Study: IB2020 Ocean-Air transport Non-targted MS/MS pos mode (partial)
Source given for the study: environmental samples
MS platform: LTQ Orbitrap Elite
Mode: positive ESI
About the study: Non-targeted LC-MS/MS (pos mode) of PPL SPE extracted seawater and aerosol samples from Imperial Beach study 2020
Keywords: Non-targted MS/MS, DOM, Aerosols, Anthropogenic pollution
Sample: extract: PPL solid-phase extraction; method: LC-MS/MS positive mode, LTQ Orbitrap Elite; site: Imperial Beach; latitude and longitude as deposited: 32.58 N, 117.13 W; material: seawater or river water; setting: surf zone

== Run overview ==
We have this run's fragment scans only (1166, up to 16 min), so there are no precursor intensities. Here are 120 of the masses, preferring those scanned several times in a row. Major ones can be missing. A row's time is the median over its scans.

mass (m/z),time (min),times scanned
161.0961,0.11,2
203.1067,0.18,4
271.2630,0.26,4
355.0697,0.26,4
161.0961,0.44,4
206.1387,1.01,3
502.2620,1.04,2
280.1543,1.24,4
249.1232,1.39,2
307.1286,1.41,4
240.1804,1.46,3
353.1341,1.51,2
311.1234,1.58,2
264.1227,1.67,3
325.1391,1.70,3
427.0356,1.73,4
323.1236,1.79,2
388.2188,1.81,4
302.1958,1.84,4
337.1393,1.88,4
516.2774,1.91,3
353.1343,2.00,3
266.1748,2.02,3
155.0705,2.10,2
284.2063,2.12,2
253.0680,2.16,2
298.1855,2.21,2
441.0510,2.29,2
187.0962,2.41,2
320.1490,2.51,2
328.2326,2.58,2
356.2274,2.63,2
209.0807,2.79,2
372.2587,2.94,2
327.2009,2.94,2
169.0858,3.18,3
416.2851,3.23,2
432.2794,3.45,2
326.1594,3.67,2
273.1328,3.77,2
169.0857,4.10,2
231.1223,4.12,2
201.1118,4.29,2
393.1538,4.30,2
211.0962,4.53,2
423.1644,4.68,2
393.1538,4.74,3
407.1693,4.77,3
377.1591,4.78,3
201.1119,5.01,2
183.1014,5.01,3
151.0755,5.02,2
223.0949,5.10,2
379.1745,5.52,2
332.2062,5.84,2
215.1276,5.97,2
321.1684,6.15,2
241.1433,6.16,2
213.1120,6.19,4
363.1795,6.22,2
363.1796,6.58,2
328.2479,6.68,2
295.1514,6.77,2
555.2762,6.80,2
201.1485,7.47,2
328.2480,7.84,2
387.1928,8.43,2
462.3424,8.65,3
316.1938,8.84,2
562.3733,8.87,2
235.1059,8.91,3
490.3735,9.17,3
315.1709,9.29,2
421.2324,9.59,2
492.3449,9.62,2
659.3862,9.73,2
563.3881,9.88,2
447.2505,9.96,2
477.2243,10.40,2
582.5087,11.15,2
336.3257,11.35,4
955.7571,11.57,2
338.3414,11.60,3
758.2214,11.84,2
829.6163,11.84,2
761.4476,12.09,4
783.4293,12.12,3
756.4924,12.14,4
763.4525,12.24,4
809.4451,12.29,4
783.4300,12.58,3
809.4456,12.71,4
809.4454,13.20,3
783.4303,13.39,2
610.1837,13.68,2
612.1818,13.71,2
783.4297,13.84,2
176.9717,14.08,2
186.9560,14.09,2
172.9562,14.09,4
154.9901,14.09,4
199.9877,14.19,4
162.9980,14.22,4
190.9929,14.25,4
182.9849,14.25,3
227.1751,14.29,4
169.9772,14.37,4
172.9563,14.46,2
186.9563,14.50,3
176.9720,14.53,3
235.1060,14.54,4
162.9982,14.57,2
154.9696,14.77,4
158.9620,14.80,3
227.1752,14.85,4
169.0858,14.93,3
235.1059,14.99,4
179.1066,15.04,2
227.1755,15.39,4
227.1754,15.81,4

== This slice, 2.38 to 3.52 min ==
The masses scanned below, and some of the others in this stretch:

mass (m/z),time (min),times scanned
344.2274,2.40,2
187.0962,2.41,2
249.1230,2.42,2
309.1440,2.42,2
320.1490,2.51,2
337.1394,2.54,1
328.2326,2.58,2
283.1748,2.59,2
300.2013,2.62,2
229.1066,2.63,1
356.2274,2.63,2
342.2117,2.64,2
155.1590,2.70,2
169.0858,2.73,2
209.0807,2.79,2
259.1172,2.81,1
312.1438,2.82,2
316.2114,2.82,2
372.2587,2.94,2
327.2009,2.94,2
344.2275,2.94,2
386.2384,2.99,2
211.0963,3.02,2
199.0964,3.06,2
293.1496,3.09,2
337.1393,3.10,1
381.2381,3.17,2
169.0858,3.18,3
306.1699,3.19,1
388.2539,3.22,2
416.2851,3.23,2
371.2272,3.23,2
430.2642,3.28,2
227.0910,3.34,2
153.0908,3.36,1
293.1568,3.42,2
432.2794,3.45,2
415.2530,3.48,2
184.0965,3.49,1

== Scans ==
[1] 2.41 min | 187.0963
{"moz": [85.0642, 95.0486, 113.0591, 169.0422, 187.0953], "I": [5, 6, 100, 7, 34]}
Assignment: Tentative composition C9H15O4+. Estimated probability 0.89.
Peak assignments:
- 187.0953: precursor
- 113.0591: C6H9O2+ (C3H6O2 lost)
- 95.0486: C6H7O+ (C3H8O3 lost)
- 85.0642: C5H9O+ (C4H6O3 lost)

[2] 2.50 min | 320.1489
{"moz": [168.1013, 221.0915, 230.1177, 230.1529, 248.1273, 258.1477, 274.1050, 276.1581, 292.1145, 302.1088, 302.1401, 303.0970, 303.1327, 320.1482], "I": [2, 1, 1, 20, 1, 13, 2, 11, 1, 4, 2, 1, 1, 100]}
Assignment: Composition C17H22NO5+; not identified further. Estimated probability 0.98.
Peak assignments:
- 320.1482: precursor
- 276.1581: C16H22NO3+ (CO2 lost)
- 274.1050: C15H16NO4+ (C2H6O lost)
- 258.1477: C16H20NO2+ (CH2O3 lost)
- 248.1273: C14H18NO3+ (C3H4O2 lost)
- 230.1529: C15H20NO+ (C2H2O4 lost)
- 168.1013: C9H14NO2+ (C8H8O3 lost)

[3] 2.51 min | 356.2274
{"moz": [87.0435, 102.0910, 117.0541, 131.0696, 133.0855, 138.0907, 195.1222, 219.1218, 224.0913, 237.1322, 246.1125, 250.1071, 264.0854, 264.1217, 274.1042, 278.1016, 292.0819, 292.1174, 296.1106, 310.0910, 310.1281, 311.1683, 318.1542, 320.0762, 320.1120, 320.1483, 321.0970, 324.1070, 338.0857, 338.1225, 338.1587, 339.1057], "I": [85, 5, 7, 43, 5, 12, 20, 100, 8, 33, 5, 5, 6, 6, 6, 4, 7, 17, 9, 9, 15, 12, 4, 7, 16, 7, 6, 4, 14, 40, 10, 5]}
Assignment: Ion C15H34NO8+, likely [M+NH4]+ of C15H30O8; structure open.

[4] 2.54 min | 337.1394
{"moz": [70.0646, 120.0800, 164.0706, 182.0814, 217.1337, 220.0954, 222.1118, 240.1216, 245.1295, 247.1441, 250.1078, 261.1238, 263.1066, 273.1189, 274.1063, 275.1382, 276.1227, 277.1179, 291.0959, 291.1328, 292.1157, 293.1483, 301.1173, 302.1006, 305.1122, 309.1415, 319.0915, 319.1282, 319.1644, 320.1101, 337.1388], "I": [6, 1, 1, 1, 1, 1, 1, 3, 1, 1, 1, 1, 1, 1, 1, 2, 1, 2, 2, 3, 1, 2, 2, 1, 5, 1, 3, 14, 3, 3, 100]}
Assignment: Tentative composition C16H21N2O6+. Estimated probability 0.85.
Peak assignments:
- 337.1388: precursor
- 319.1282: C16H19N2O5+ (H2O lost)
- 305.1122: C15H17N2O5+ (CH4O lost)
- 302.1006: C16H16NO5+ (H2O + NH3 lost)
- 301.1173: C16H17N2O4+ (2 H2O lost)
- 293.1483: C15H21N2O4+ (CO2 lost)
- 292.1157: C15H18NO5+ (CH3NO lost)
- 291.1328: C15H19N2O4+ (CH2O2 lost)
- 291.0959: C14H15N2O5+ (C2H6O lost)
- 275.1382: C15H19N2O3+ (CH2O3 lost)
- 274.1063: C15H16NO4+ (CH5NO2 lost)
- 240.1216: C12H18NO4+ (C4H3NO2 lost)
- 222.1118: C12H16NO3+ (C4H5NO3 lost)
- 220.0954: C12H14NO3+ (C4H7NO3 lost)
- 164.0706: C9H10NO2+ (C7H11NO4 lost)
- 120.0800: C8H10N+
- 70.0646: C4H8N+

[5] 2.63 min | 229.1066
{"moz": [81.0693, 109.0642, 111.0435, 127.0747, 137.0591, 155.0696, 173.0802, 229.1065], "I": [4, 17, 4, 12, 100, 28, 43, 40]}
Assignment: Best formula C11H16O5 as [M+H]+; not identified further.
Peak assignments:
- 229.1065: precursor
- 173.0802: C8H13O4+ (C3H4O lost)
- 155.0696: C8H11O3+ (C3H6O2 lost)
- 137.0591: C8H9O2+ (C3H8O3 lost)
- 127.0747: C7H11O2+ (C4H6O3 lost)
- 111.0435: C6H7O2+ (C5H10O3 lost)
- 109.0642: C7H9O+ (C4H8O4 lost)
- 81.0693: C6H9+ (C5H8O5 lost)

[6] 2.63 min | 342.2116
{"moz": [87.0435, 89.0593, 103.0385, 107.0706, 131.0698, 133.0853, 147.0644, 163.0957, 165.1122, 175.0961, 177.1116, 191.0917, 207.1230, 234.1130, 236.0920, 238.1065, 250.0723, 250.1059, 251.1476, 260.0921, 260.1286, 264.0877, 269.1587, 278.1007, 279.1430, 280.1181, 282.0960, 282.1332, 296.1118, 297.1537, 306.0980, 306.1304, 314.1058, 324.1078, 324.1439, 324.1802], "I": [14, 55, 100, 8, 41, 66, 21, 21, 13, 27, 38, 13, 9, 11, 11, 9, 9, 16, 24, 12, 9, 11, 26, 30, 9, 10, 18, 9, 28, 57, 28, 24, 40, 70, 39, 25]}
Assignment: Ion C14H32NO8+, likely [M+NH4]+ of C14H28O8; structure open. Estimated probability 0.94.
Peak assignments:
- 297.1537: C12H25O8+ (C2H7N lost)
- 279.1430: C12H23O7+
- 269.1587: C11H25O7+ (C3H7NO lost)
- 251.1476: C11H23O6+ (C3H9NO2 lost)
- 177.1116: C8H17O4+ (C6H15NO4 lost)
- 175.0961: C8H15O4+
- 165.1122: C7H17O4+ (C7H15NO4 lost)
- 163.0957: C7H15O4+ (C7H17NO4 lost)
- 147.0644: C6H11O4+
- 133.0853: C6H13O3+
- 131.0698: C6H11O3+
- 107.0706: C4H11O3+
- 103.0385: C4H7O3+
- 89.0593: C4H9O2+
- 87.0435: C4H7O2+

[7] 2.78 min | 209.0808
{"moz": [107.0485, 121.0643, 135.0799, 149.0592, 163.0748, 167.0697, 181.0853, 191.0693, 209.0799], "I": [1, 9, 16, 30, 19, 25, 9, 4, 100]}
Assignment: Composition C11H13O4+; not identified further. Estimated probability 1.00.
Peak assignments:
- 209.0799: precursor
- 191.0693: C11H11O3+ (H2O lost)
- 181.0853: C10H13O3+ (CO lost)
- 167.0697: C9H11O3+ (C2H2O lost)
- 163.0748: C10H11O2+ (CH2O2 lost)
- 149.0592: C9H9O2+ (C2H4O2 lost)
- 135.0799: C9H11O+ (C2H2O3 lost)
- 121.0643: C8H9O+ (C3H4O3 lost)
- 107.0485: C7H7O+ (C4H6O3 lost)

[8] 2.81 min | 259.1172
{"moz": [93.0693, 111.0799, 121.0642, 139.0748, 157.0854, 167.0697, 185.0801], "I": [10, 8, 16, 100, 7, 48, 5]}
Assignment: Ion C12H19O6+, likely [M+H]+ of C12H18O6; structure open. Estimated probability 0.70.
Peak assignments:
- 185.0801: C9H13O4+ (C3H6O2 lost)
- 167.0697: C9H11O3+ (C3H8O3 lost)
- 157.0854: C8H13O3+ (C4H6O3 lost)
- 139.0748: C8H11O2+ (C4H8O4 lost)
- 121.0642: C8H9O+ (C4H10O5 lost)
- 111.0799: C7H11O+ (C5H8O5 lost)
- 93.0693: C7H9+ (C5H10O6 lost)

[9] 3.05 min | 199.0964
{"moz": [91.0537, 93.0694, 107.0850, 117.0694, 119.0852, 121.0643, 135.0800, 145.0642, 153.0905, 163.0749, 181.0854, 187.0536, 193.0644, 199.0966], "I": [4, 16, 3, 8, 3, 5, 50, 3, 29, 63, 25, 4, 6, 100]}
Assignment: Ion C10H15O4+, likely [M+H]+ of C10H14O4; structure open. Estimated probability 0.85.
Peak assignments:
- 199.0966: precursor
- 181.0854: C10H13O3+ (H2O lost)
- 163.0749: C10H11O2+ (2 H2O lost)
- 153.0905: C9H13O2+ (CH2O2 lost)
- 145.0642: C10H9O+ (3 H2O lost)
- 135.0800: C9H11O+ (CH2O2 + H2O lost)
- 121.0643: C8H9O+ (C2H6O3 lost)
- 119.0852: C9H11+ (CH4O4 lost)
- 117.0694: C9H9+
- 107.0850: C8H11+ (C2H4O4 lost)
- 93.0694: C7H9+ (C3H6O4 lost)
- 91.0537: C7H7+ (C3H8O4 lost)

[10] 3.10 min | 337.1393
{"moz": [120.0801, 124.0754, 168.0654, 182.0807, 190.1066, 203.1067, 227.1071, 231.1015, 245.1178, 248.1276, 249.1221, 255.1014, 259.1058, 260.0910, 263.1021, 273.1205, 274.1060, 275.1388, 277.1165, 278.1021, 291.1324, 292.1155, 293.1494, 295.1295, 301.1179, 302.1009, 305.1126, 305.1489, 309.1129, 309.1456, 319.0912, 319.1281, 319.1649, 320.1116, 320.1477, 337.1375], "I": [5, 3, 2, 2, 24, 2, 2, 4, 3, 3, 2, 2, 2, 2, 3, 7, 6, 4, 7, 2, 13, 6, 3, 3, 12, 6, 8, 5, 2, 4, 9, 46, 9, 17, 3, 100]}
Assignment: Tentative composition C16H21N2O6+. Estimated probability 0.85.
Peak assignments:
- 337.1375: precursor
- 320.1116: C16H18NO6+ (NH3 lost)
- 319.1281: C16H19N2O5+ (H2O lost)
- 305.1126: C15H17N2O5+ (CH4O lost)
- 302.1009: C16H16NO5+ (H2O + NH3 lost)
- 292.1155: C15H18NO5+ (CH3NO lost)
- 291.1324: C15H19N2O4+ (CH2O2 lost)
- 277.1165: C14H17N2O4+ (C2H4O2 lost)
- 274.1060: C15H16NO4+ (CH5NO2 lost)
- 263.1021: C13H15N2O4+ (C3H6O2 lost)
- 260.0910: C14H14NO4+ (C2H7NO2 lost)
- 259.1058: C14H15N2O3+ (C2H6O3 lost)
- 249.1221: C13H17N2O3+ (C3H4O3 lost)
- 248.1276: C14H18NO3+ (C2H3NO3 lost)
- 190.1066: C8H16NO4+ (C8H5NO2 lost)
- 182.0807: C9H12NO3+ (C7H9NO3 lost)
- 168.0654: C8H10NO3+ (C8H11NO3 lost)
- 124.0754: C7H10NO+
- 120.0801: C8H10N+

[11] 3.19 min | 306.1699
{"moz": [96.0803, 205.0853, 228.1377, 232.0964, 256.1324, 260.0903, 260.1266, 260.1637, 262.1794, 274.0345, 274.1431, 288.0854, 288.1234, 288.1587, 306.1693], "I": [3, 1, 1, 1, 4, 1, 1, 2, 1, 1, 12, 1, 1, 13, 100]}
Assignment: Ion C17H24NO4+, likely [M+H]+ of C17H23NO4; structure open. Estimated probability 0.92.
Peak assignments:
- 306.1693: precursor
- 288.1587: C17H22NO3+ (H2O lost)
- 274.1431: C16H20NO3+ (CH4O lost)
- 262.1794: C16H24NO2+ (CO2 lost)
- 260.1637: C16H22NO2+ (CH2O2 lost)
- 260.1266: C15H18NO3+ (C2H6O lost)
- 256.1324: C16H18NO2+
- 232.0964: C13H14NO3+ (C4H10O lost)
- 228.1377: C15H18NO+ (C2H6O3 lost)
- 205.0853: C12H13O3+ (C5H11NO lost)
- 96.0803: C6H10N+
Chance of each structure for C17H23NO4 [M+H]+:
- COC1CC=C2CCN3CCCC4(O)COC(=O)C=C4C23C1 0.21
- COC1CC=C2CCN3CCCC4(CO)OC(=O)C=C4C23C1 0.06
- CCC1=CC2CC3(OC(=O)C=C13)C1CCC(C(OC)OC)N21 0.04
- COC(=O)CCC1CC2=CC(=O)OC23CC1N1CCCCC13 (in silico) 0.03
- something else 0.66

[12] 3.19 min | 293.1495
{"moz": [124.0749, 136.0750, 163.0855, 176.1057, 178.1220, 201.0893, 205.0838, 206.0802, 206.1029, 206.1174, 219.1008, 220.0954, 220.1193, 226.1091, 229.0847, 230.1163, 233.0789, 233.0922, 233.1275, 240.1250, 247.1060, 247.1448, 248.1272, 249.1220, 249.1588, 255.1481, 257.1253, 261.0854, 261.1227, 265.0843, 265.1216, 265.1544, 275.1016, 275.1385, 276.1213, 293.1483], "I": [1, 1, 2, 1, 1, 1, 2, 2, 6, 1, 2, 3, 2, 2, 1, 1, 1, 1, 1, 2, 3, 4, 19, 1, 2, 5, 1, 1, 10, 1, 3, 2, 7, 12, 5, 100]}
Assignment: Ion C15H21N2O4+, likely [M+H]+ of C15H20N2O4; structure open. Estimated probability 0.74.
Peak assignments:
- 293.1483: precursor
- 276.1213: C15H18NO4+ (NH3 lost)
- 275.1385: C15H19N2O3+ (H2O lost)
- 261.1227: C14H17N2O3+ (CH4O lost)
- 249.1588: C14H21N2O2+ (CO2 lost)
- 249.1220: C13H17N2O3+ (C2H4O lost)
- 248.1272: C14H18NO3+ (CH3NO lost)
- 247.1060: C13H15N2O3+ (C2H6O lost)
- 240.1250: C15H16N2O+•
- 233.1275: C13H17N2O2+ (C2H4O2 lost)
- 233.0789: C13H13O4+ (C2H8N2 lost)
- 230.1163: C14H16NO2+ (CH5NO2 lost)
- 229.0847: C14H13O3+
- 220.1193: C12H16N2O2+•
- 220.0954: C12H14NO3+ (C3H7NO lost)
- 219.1008: C13H15O3+ (C2H6N2O lost)
- 206.1174: C12H16NO2+ (C3H5NO2 lost)
- 206.0802: C11H12NO3+ (C4H9NO lost)
- 201.0893: C13H13O2+ (C2H8N2O2 lost)
- 178.1220: C11H16NO+ (C4H5NO3 lost)
- 176.1057: C11H14NO+ (C4H7NO3 lost)
- 163.0855: C9H11N2O+ (C6H10O3 lost)
- 136.0750: C8H10NO+ (C7H11NO3 lost)
- 124.0749: C7H10NO+ (C8H11NO3 lost)
Chance of each structure for C15H20N2O4 [M+H]+:
- Bripiodionen, CC(C)C1OC(=C2C(=O)C(CC(N)=O)N=C2O)C=CC1C 0.12
- Epiderstatin, CC1CC(C)C(O)=NC1=CC(=O)CC1CC(=O)N=C(O)C1 0.09
- something else 0.79

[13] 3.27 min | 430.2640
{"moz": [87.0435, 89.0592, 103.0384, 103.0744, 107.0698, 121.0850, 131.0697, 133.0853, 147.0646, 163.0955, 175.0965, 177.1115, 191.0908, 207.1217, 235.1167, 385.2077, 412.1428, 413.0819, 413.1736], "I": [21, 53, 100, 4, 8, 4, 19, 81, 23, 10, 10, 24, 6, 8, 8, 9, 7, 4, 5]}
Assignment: Ion C18H40NO10+, likely [M+NH4]+ of C18H36O10; structure open. Estimated probability 0.92.
Peak assignments:
- 235.1167: C10H19O6+
- 207.1217: C9H19O5+
- 191.0908: C8H15O5+
- 177.1115: C8H17O4+
- 175.0965: C8H15O4+
- 163.0955: C7H15O4+
- 147.0646: C6H11O4+
- 133.0853: C6H13O3+
- 131.0697: C6H11O3+
- 121.0850: C5H13O3+
- 107.0698: C4H11O3+
- 103.0744: C5H11O2+
- 103.0384: C4H7O3+
- 89.0592: C4H9O2+
- 87.0435: C4H7O2+
Chance of each structure for C18H36O10 [M+NH4]+:
- CCOC(=O)COCCOCCOCCOCCOCCOCCOCCO 0.35
- COC(=O)CCOCCOCCOCCOCCOCCOCCOCCO 0.13
- something else 0.52

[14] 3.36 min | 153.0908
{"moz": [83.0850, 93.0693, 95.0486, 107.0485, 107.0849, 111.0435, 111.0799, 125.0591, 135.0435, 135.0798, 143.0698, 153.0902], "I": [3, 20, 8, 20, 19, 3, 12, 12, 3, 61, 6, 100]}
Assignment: Composition C9H13O2+; not identified further. Estimated probability 1.00.
Peak assignments:
- 153.0902: precursor
- 135.0798: C9H11O+ (H2O lost)
- 125.0591: C7H9O2+ (C2H4 lost)
- 111.0799: C7H11O+ (C2H2O lost)
- 111.0435: C6H7O2+ (C3H6 lost)
- 107.0849: C8H11+ (CH2O2 lost)
- 107.0485: C7H7O+ (C2H6O lost)
- 95.0486: C6H7O+ (C3H6O lost)
- 93.0693: C7H9+ (C2H4O2 lost)
- 83.0850: C6H11+ (C3H2O2 lost)

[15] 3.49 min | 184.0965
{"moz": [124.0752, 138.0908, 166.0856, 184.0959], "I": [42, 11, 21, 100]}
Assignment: Ion C9H14NO3+, likely [M+H]+ of C9H13NO3; structure open. Estimated probability 0.90.
Peak assignments:
- 184.0959: precursor
- 166.0856: C9H12NO2+ (H2O lost)
- 138.0908: C8H12NO+ (CH2O2 lost)
- 124.0752: C7H10NO+ (C2H4O2 lost)
Chance of each structure for C9H13NO3 [M+H]+:
- CC1(C)OC(=O)C2C(=O)NCCC21 0.07
- O=C(O)CC12CCCN1C(=O)CC2 (in silico) 0.04
- something else 0.89

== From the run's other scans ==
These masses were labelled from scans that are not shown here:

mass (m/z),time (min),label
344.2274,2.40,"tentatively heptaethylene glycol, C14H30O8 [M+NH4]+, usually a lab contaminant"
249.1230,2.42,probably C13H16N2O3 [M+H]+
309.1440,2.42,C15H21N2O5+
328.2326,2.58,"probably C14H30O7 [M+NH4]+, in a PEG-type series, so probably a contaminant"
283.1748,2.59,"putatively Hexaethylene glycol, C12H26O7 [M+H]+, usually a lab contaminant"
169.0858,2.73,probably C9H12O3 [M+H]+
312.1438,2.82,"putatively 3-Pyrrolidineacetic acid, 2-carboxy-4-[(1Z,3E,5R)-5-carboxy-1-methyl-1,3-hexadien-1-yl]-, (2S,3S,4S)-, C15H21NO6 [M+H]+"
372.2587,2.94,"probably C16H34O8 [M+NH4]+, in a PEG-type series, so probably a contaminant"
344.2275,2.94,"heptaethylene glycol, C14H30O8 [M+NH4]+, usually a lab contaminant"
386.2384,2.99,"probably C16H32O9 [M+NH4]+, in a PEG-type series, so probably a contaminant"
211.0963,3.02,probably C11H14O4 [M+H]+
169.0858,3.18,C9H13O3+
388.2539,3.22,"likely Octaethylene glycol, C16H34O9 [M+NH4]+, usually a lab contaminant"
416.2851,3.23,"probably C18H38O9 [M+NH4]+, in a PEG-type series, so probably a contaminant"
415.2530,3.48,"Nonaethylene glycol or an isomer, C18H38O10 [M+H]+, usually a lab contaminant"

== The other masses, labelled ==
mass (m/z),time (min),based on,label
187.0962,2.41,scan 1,tentatively C9H15O4+
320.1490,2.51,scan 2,C17H22NO5+
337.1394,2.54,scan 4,tentatively C16H21N2O6+
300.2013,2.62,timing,"probably [M+NH4]+ of the molecule that gives 283.1748 (putatively Hexaethylene glycol), usually a lab contaminant"
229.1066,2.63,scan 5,probably C11H16O5 [M+H]+
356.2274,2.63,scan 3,probably C15H30O8 [M+NH4]+
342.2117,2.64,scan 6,"probably C14H28O8 [M+NH4]+, in a PEG-type series, so probably a contaminant"
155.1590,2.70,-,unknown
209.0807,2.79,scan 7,C11H13O4+
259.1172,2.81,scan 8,probably C12H18O6 [M+H]+
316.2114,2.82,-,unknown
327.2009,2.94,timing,"probably [M+H]+ of the molecule that gives 344.2275 (heptaethylene glycol), usually a lab contaminant"
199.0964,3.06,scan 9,probably C10H14O4 [M+H]+
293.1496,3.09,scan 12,probably C15H20N2O4 [M+H]+
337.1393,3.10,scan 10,tentatively C16H21N2O6+
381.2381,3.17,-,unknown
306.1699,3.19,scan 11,probably C17H23NO4 [M+H]+
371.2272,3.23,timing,"probably [M+H]+ of the molecule that gives 388.2539 (likely Octaethylene glycol), usually a lab contaminant"
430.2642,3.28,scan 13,"probably C18H36O10 [M+NH4]+, in a PEG-type series, so probably a contaminant"
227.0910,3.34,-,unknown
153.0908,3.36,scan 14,C9H13O2+
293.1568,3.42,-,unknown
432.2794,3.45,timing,"probably [M+NH4]+ of the molecule that gives 415.2530 (Nonaethylene glycol or an isomer), usually a lab contaminant"
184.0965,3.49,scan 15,probably C9H13NO3 [M+H]+

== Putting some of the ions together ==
- At 2.59 min, 2 masses probably come from one molecule, putatively Hexaethylene glycol (C12H26O7), usually a lab contaminant: 283.1748 [M+H]+ and 300.2013 [M+NH4]+.
- At 2.94 min, 2 masses probably come from one molecule, heptaethylene glycol (C14H30O8), usually a lab contaminant: 344.2275 [M+NH4]+ and 327.2009 [M+H]+.
- At 3.22 min, 2 masses probably come from one molecule, likely Octaethylene glycol (C16H34O9), usually a lab contaminant: 388.2539 [M+NH4]+ and 371.2272 [M+H]+.
- At 3.48 min, 2 masses probably come from one molecule, Nonaethylene glycol or an isomer (C18H38O10), usually a lab contaminant: 415.2530 [M+H]+ and 432.2794 [M+NH4]+.